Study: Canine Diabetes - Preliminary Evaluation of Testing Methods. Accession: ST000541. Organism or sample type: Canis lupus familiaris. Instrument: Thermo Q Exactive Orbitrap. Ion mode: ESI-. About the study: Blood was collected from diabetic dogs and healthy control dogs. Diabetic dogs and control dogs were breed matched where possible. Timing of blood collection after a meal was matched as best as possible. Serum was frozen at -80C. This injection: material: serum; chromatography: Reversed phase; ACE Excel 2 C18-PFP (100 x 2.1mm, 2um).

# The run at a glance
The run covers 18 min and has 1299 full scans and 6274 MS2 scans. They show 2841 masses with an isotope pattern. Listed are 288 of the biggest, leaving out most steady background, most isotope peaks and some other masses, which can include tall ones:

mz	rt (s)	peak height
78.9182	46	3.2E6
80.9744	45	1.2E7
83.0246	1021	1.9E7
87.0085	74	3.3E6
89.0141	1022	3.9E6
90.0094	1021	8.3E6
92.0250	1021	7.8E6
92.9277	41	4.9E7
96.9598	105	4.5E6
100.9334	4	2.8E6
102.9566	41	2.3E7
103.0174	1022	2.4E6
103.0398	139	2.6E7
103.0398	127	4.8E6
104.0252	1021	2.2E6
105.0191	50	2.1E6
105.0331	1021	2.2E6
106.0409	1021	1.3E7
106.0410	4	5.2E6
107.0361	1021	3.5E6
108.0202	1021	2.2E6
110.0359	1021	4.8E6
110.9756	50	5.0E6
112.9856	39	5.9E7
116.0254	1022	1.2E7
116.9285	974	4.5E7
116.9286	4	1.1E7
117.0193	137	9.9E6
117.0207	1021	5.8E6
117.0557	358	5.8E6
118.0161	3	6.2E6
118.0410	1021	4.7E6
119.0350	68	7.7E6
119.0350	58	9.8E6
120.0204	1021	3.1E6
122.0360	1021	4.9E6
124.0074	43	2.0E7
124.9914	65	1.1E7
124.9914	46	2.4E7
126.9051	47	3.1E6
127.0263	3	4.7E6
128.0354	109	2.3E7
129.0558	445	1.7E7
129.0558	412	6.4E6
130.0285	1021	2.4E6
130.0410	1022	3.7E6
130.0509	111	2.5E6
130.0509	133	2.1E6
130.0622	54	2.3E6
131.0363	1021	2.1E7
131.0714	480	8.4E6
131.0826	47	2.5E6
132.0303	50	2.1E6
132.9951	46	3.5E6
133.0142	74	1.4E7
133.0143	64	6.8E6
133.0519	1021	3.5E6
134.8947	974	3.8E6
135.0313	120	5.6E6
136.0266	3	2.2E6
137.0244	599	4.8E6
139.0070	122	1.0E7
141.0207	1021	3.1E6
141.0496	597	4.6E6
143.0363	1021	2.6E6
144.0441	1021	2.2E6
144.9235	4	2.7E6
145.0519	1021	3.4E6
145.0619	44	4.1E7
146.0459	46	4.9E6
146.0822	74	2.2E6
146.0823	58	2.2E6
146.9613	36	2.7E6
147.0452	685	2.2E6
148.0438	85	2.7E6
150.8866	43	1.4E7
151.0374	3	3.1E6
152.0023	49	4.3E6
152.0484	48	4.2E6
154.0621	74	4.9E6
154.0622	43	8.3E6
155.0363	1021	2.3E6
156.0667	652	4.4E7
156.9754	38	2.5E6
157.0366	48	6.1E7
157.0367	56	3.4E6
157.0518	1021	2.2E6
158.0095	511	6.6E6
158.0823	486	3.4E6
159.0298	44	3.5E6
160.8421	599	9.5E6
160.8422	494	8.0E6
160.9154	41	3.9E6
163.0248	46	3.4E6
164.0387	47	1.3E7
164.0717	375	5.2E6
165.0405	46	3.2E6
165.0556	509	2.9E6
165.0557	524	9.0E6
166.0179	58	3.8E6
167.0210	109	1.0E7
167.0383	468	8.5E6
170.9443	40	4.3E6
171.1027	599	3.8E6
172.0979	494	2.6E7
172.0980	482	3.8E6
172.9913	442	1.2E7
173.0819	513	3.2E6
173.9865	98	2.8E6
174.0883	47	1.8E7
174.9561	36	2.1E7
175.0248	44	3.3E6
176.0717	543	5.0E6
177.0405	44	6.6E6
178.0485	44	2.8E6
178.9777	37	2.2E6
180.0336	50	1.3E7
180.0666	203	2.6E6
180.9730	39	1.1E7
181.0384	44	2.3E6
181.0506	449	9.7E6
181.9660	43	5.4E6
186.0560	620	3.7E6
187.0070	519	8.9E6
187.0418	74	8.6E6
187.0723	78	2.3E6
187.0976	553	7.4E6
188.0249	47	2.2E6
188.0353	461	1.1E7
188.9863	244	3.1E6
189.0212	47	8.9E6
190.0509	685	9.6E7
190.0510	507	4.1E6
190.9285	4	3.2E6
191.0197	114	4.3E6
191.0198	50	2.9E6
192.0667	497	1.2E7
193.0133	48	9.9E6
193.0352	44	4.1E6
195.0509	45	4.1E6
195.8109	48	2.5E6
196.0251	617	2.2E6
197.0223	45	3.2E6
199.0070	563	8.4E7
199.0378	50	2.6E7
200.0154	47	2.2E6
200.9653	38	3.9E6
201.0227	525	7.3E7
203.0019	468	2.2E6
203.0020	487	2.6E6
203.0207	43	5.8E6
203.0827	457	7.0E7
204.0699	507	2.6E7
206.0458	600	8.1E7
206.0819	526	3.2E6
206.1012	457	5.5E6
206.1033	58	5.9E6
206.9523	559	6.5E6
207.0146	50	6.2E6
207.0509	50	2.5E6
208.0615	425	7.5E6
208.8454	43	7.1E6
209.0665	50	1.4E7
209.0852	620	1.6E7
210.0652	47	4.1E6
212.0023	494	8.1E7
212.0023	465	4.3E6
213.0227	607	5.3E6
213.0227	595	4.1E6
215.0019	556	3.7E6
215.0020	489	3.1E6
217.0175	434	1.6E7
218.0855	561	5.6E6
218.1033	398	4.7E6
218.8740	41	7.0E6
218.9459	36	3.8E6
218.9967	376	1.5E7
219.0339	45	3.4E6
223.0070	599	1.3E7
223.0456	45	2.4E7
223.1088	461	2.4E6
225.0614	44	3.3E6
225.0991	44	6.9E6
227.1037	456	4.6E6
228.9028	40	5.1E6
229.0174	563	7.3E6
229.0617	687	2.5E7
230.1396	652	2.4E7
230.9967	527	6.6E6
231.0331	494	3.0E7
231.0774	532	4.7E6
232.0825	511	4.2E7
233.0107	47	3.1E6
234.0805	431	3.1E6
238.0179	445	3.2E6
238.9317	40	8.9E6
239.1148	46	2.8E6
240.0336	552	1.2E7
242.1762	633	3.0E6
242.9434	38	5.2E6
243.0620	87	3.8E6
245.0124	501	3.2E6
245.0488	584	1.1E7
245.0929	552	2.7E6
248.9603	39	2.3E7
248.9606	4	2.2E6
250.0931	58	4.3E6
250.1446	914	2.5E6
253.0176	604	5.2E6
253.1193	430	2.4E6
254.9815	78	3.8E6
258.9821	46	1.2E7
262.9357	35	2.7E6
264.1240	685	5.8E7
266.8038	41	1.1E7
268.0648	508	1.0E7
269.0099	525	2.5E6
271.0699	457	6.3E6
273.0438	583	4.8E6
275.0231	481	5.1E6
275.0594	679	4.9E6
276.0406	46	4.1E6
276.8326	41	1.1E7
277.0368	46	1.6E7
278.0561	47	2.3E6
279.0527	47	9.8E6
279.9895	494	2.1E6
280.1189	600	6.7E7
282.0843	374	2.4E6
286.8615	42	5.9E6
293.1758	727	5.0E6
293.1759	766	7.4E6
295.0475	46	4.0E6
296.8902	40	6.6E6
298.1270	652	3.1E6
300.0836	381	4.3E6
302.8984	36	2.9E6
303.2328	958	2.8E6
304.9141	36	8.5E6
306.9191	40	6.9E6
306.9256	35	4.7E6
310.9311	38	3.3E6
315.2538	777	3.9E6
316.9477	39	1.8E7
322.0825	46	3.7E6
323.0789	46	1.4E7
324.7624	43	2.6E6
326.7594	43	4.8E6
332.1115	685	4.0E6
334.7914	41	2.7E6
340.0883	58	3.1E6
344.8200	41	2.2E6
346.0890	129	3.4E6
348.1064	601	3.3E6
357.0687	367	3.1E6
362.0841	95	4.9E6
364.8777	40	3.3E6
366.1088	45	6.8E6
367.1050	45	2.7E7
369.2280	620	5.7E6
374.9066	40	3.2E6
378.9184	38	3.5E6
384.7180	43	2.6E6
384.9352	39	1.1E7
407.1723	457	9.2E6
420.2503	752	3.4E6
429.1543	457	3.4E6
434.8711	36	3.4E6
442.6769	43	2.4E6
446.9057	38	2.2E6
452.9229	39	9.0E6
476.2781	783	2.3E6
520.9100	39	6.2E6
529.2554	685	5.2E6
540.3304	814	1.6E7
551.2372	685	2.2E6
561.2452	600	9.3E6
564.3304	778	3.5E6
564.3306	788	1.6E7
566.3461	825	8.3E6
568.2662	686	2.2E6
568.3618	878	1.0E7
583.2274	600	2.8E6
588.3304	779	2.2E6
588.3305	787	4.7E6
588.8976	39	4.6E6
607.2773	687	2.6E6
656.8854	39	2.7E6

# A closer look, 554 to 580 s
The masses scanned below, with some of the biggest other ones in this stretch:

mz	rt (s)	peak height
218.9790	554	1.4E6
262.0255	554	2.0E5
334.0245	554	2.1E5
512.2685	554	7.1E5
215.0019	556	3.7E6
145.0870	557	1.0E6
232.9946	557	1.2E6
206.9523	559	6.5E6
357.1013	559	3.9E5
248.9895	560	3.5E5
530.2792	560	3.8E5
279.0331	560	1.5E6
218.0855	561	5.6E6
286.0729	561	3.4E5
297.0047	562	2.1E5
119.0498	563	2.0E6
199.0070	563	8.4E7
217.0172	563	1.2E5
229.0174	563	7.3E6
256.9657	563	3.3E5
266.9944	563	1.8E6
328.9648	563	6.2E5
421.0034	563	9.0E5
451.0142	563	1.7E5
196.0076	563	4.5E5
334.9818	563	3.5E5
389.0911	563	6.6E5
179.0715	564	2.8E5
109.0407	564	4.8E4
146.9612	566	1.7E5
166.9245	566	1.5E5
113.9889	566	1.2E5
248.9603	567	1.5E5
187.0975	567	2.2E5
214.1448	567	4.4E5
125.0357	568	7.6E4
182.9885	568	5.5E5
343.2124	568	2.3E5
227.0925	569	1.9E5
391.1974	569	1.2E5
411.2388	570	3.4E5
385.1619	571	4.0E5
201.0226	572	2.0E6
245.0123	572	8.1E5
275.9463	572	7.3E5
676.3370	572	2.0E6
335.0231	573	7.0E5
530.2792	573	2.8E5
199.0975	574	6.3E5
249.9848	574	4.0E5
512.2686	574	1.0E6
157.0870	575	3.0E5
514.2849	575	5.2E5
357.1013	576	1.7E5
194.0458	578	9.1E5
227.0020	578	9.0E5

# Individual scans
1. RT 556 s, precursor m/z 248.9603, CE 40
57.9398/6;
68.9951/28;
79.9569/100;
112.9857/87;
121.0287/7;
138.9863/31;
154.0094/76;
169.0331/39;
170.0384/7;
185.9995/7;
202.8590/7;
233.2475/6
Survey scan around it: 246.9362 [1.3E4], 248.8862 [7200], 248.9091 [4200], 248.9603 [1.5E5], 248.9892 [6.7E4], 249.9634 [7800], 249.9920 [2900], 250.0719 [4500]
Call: Reads as inorganic or metal-containing ion. A better scan would help confirm this.

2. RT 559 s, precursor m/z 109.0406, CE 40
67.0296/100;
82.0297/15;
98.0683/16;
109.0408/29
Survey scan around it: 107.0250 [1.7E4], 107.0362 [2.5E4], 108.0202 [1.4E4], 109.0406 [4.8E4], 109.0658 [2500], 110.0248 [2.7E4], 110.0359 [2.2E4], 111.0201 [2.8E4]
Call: Ion C5H5N2O-, likely [M-H]- of C5H6N2O; structure open.
Assigned peaks: 67.0296: C3H3N2-; 82.0297: C4H4NO-; 109.0408: C5H5N2O- precursor
Candidates for C5H6N2O [M-H]-, with the chance of each: 1-Acetylimidazole, CC(=O)n1ccnc1, p=0.30; not listed, p=0.70

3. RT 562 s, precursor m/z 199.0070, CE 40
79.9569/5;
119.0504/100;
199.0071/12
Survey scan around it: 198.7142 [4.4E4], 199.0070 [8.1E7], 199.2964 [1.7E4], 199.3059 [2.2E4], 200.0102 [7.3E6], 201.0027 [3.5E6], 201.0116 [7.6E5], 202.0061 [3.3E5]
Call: Ion C8H7O4S-, likely [M-H]- of C8H8O4S; structure open.
Assigned peaks: 119.0504: C8H7O-; 199.0071: C8H7O4S- precursor
Candidates for C8H8O4S [M-H]-, with the chance of each: (3-ethenylphenyl)oxidanesulfonic acid, C=Cc1cccc(OS(=O)(=O)O)c1, p=0.19; 4-vinylphenol sulfate, C=Cc1ccc(OS(=O)(=O)O)cc1, p=0.09; 2-phenylethenyl hydrogen sulfate, O=S(=O)(O)OC=Cc1ccccc1, p=0.04; not listed, p=0.68

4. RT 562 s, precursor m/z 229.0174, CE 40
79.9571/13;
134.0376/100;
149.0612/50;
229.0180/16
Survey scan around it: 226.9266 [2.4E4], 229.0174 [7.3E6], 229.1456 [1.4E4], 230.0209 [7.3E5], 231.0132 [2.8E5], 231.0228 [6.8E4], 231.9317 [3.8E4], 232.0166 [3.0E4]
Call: Ion C9H9O5S-, likely [M-H]- of C9H10O5S; structure open.
Assigned peaks: 134.0376: C8H6O2-•; 149.0612: C9H9O2-; 229.0180: C9H9O5S- precursor
Candidates for C9H10O5S [M-H]-, with the chance of each: 4-vinylguaiacol sulfate, C=Cc1ccc(OS(=O)(=O)O)c(OC)c1, p=0.49; not listed, p=0.51

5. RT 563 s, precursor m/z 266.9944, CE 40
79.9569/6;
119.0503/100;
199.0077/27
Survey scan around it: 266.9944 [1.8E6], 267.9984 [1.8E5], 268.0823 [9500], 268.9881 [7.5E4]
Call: Appears at about the same time as scan 3, and the two masses fit one molecule, C8H8O4S, as [M-H]- there and [M-H+HCOONa]- here. The ion is then C9H8NaO6S-.
Assigned peaks: 119.0503: C8H7O-; 199.0077: C8H7O4S-

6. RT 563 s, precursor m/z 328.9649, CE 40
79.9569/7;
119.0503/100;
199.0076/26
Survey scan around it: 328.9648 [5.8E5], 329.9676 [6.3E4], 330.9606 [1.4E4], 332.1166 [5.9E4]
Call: Ion C8H9O10S2-; neutral C8H10O10S2, RDBE 4; structure open.
Assigned peaks: 119.0503: C8H7O-

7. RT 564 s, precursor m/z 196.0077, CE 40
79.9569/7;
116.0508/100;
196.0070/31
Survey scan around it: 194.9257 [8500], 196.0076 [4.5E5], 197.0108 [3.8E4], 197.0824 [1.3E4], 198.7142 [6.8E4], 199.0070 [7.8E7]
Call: Best ion formula, uncertain: C8H6NO3S-.
Assigned peaks: 116.0508: C8H6N-; 196.0070: C8H6NO3S- precursor

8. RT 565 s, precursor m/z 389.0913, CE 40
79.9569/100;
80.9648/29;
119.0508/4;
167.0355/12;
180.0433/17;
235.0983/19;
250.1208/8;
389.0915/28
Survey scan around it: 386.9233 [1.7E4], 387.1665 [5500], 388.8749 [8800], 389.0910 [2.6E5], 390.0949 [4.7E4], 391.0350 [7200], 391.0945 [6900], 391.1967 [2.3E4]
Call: Best ion formula, uncertain: C16H21O9S-. Another ion of the same compound would help confirm this.
Assigned peaks: 80.9648: HO3S-; 119.0508: C8H7O-; 167.0355: C8H7O4-; 180.0433: C9H8O4-•; 235.0983: C13H15O4-; 389.0915: C16H21O9S- precursor

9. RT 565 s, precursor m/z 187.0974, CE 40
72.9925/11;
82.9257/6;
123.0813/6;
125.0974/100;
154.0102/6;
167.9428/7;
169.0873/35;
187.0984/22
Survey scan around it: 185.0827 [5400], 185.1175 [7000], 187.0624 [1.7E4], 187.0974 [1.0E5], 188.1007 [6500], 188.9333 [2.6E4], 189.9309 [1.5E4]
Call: Ion C9H15O4-, likely [M-H]- of C9H16O4; structure open.
Assigned peaks: 72.9925: C2HO3-; 123.0813: C8H11O-; 125.0974: C8H13O-; 169.0873: C9H13O3-; 187.0984: C9H15O4- precursor
Candidates for C9H16O4 [M-H]-, with the chance of each: CCCCCC(=O)CC(O)C(=O)O (in silico), p=0.15; Azelaic acid, O=C(O)CCCCCCCC(=O)O, p=0.12; not listed, p=0.73

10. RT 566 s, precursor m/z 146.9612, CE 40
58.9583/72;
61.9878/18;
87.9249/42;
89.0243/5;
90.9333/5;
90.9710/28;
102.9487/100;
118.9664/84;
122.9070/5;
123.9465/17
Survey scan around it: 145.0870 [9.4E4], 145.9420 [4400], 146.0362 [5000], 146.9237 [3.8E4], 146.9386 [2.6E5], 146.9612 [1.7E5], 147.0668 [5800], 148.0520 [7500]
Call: Reads as inorganic or metal-containing ion. The spectrum may be mixed.

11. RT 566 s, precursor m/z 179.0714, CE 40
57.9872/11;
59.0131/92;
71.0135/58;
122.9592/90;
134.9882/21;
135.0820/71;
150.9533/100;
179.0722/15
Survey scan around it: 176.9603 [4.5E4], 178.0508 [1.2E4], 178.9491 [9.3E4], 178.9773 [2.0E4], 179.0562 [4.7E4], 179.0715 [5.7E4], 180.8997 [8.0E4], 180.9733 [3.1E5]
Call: Composition C10H11O3-; not identified further. The spectrum may be mixed.

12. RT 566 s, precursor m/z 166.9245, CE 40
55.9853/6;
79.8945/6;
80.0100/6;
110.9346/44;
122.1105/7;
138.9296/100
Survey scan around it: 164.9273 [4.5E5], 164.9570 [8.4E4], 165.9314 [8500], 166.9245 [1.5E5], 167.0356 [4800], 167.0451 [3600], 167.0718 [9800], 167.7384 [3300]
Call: Reads as inorganic or metal-containing ion.

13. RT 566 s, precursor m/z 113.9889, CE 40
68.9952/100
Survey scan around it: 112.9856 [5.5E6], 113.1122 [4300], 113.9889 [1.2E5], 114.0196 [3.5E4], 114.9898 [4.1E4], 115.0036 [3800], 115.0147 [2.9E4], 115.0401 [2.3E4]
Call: Likely Trifluoroacetic acid, O=C(O)C(F)(F)F (C2HF3O2, [M-H]-). What was isolated is the M+1 isotope of that ion.

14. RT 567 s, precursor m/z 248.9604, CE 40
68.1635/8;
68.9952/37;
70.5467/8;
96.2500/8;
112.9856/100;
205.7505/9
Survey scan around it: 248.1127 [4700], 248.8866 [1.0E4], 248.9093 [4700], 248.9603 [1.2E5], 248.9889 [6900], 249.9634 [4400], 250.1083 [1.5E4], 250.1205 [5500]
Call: Reads as inorganic or metal-containing ion.

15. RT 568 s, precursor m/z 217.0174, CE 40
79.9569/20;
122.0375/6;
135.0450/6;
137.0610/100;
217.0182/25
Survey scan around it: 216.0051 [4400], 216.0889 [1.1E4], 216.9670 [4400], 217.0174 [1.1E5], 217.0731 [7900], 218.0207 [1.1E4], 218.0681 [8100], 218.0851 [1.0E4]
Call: Ion C8H9O5S-, likely [M-H]- of C8H10O5S; structure open.
Assigned peaks: 135.0450: C8H7O2-; 137.0610: C8H9O2-; 217.0182: C8H9O5S- precursor
Candidates for C8H10O5S [M-H]-, with the chance of each: 2-methoxy-4-methylphenol sulfate, COc1cc(C)ccc1OS(=O)(=O)O, p=0.33; not listed, p=0.67

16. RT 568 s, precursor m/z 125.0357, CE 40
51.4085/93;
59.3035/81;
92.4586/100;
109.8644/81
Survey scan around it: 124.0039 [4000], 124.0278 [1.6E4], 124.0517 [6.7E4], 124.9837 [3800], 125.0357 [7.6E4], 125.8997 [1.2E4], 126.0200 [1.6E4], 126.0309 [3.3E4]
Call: Best ion formula, uncertain: C5H5N2O2-. A better scan would help confirm this. Some main peaks are unassigned, so the spectrum may be mixed.

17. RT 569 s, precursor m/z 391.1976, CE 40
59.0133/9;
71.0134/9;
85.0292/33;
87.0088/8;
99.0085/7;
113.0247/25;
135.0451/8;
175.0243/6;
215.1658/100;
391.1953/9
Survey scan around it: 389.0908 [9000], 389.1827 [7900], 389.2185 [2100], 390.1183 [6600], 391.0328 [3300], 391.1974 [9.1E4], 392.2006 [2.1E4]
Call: Ion C18H31O9-, likely [M-H]- of C18H32O9; structure open.
Assigned peaks: 59.0133: C2H3O2-; 71.0134: C3H3O2-; 85.0292: C4H5O2-; 87.0088: C3H3O3-; 99.0085: C4H3O3-; 113.0247: C5H5O3-; 135.0451: C8H7O2-; 175.0243: C6H7O6-; 215.1658: C12H23O3-; 391.1953: C18H31O9- precursor

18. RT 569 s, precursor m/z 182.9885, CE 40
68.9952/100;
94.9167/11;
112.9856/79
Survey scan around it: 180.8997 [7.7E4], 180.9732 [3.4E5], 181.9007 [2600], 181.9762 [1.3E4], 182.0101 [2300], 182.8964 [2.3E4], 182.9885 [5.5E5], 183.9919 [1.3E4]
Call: Composition C3HF6O2-; not identified further.
Assigned peaks: 68.9952: CF3-; 112.9856: C2F3O2-

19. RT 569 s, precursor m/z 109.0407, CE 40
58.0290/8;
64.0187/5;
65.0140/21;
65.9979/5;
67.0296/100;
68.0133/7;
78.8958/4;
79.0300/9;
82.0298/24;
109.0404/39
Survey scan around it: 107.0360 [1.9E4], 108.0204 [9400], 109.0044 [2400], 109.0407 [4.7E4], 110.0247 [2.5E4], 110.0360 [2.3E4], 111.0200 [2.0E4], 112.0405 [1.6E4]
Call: Ion C5H5N2O-, likely [M-H]- of C5H6N2O; structure open.
Assigned peaks: 64.0187: C4H2N-; 65.0140: C3HN2-; 65.9979: C3NO-; 67.0296: C3H3N2-; 68.0133: C3H2NO-; 79.0300: C4H3N2-; 82.0298: C4H4NO-; 109.0404: C5H5N2O- precursor
Candidates for C5H6N2O [M-H]-, with the chance of each: N-[(Z)-2-cyanoethenyl]acetamide, CC(=O)NC=CC#N, p=0.30; N-(1-cyanoethenyl)acetamide, C=C(C#N)NC(C)=O, p=0.08; 1-acetylaziridine-2-carbonitrile, CC(=O)N1CC1C#N, p=0.04; 2-(2,5-dihydro-1,2-oxazol-3-yl)acetonitrile, N#CCC1=CCON1, p=0.03; not listed, p=0.55

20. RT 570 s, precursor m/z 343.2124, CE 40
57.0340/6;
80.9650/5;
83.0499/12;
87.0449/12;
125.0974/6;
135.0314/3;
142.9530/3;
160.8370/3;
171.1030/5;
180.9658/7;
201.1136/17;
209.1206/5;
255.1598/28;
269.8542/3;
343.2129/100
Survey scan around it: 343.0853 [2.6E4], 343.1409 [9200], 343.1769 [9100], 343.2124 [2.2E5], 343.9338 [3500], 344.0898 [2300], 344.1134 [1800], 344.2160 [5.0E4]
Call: Tentatively delta14-9-PhytoF, CCC(O)C=CC(O)C1CC(O)C(CCCCCCCC(=O)O)O1 or a related isomer (C18H32O6, [M-H]-). Class: Fatty Acyls.
Assigned peaks: 57.0340: C3H5O-; 83.0499: C5H7O-; 87.0449: C4H7O2-; 125.0974: C8H13O-; 171.1030: C9H15O3-; 201.1136: C10H17O4-; 255.1598: C14H23O4-; 343.2129: C18H31O6- precursor

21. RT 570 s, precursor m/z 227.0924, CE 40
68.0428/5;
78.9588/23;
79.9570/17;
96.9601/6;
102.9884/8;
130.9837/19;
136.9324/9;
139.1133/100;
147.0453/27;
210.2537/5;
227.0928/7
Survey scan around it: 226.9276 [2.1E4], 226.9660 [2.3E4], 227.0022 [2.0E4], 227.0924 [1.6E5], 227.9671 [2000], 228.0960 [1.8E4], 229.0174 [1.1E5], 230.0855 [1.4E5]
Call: Ion C11H15O5-, likely [M-H]- of C11H16O5; structure open.
Assigned peaks: 139.1133: C9H15O-; 147.0453: C9H7O2-; 227.0928: C11H15O5- precursor

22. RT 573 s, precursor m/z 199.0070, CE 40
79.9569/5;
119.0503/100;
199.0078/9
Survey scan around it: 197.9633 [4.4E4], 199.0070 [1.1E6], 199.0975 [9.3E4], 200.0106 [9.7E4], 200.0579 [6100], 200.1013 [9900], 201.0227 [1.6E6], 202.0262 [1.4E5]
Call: Ion C8H7O4S-, likely [M-H]- of C8H8O4S; structure open.
Assigned peaks: 119.0503: C8H7O-; 199.0078: C8H7O4S- precursor
Candidates for C8H8O4S [M-H]-, with the chance of each: (3-ethenylphenyl)oxidanesulfonic acid, C=Cc1cccc(OS(=O)(=O)O)c1, p=0.19; 4-vinylphenol sulfate, C=Cc1ccc(OS(=O)(=O)O)cc1, p=0.10; 2-phenylethenyl hydrogen sulfate, O=S(=O)(O)OC=Cc1ccccc1, p=0.04; not listed, p=0.67

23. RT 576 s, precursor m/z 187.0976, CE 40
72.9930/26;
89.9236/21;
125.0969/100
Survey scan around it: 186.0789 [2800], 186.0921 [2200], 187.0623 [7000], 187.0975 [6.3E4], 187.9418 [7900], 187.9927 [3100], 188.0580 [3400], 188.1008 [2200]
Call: Ion C9H15O4-, likely [M-H]- of C9H16O4; structure open.
Assigned peaks: 72.9930: C2HO3-; 125.0969: C8H13O-
Candidates for C9H16O4 [M-H]-, with the chance of each: Azelaic acid, O=C(O)CCCCCCCC(=O)O, p=0.41; not listed, p=0.59

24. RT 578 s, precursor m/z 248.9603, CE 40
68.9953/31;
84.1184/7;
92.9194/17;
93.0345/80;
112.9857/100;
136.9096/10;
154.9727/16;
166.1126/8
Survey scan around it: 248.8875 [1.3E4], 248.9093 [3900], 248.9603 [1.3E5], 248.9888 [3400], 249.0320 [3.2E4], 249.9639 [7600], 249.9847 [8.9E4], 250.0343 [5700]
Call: Reads as inorganic or metal-containing ion. A better scan would help confirm this.

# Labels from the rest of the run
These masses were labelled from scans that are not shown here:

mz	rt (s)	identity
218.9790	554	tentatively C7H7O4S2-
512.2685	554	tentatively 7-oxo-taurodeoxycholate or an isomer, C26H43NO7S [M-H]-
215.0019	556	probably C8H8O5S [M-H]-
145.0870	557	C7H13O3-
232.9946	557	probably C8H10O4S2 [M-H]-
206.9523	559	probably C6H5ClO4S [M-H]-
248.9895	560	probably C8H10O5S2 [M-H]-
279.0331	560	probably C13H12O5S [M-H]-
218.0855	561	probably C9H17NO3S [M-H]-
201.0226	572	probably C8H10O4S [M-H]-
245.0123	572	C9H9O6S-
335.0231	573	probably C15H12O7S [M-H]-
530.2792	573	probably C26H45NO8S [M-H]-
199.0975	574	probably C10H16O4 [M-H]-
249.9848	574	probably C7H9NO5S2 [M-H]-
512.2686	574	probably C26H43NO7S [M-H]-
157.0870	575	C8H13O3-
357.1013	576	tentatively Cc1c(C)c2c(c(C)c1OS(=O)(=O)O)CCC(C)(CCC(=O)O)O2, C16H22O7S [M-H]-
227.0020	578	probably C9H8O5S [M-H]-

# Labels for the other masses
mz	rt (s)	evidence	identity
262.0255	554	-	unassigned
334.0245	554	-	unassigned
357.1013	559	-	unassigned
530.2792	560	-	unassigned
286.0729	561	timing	probably [M-H+HCOONa]- of the molecule that gives 218.0855 (C9H17NO3S)
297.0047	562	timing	probably [M-H+HCOONa]- of the molecule that gives 229.0174 (C9H10O5S)
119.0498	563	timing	probably an in-source fragment of the molecule that gives 199.0070 (C8H8O4S)
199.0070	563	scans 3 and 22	probably C8H8O4S [M-H]-
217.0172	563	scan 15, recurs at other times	probably C8H10O5S [M-H]- (perhaps background, or a peak's tail)
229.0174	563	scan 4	probably C9H10O5S [M-H]-
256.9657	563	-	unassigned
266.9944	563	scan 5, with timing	probably [M-H+HCOONa]- of the molecule that gives 199.0070 (C8H8O4S)
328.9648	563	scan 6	C8H9O10S2-
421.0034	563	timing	probably [2M+Na-2H]- of the molecule that gives 199.0070 (C8H8O4S)
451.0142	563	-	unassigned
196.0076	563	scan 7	tentatively C8H6NO3S-
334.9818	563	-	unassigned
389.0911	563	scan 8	tentatively C16H21O9S-
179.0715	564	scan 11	probably C10H11O3- (the spectrum may be mixed)
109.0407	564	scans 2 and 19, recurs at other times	probably C5H6N2O [M-H]- (perhaps background, or a peak's tail)
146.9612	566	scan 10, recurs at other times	probably an inorganic or metal-containing ion (perhaps background, or a peak's tail)
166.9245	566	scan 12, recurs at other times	probably an inorganic or metal-containing ion (perhaps background, or a peak's tail)
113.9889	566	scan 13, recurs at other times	perhaps an isotope peak of C2F3O2- (perhaps background, or a peak's tail)
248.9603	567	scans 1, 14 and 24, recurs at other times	probably an inorganic or metal-containing ion (perhaps background, or a peak's tail)
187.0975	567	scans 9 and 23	probably C9H16O4 [M-H]-
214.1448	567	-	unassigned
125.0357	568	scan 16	tentatively C5H5N2O2- (the spectrum may be mixed)
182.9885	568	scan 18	C3HF6O2-
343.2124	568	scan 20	tentatively delta14-9-PhytoF or an isomer, C18H32O6 [M-H]-
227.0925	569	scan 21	probably C11H16O5 [M-H]-
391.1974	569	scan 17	probably C18H32O9 [M-H]-
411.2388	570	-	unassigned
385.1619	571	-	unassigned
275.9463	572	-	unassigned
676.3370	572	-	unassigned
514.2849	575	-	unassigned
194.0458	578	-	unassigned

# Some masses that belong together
- At 561 s, 2 masses probably come from one molecule, C9H17NO3S: 218.0855 [M-H]- and 286.0729 [M-H+HCOONa]-.
- At 563 s, 4 masses probably come from one molecule, C8H8O4S: 199.0070 [M-H]-, 266.9944 [M-H+HCOONa]-, 421.0034 [2M+Na-2H]- and 119.0498 fragment.
- At 563 s, 2 masses probably come from one molecule, C9H10O5S: 229.0174 [M-H]- and 297.0047 [M-H+HCOONa]-.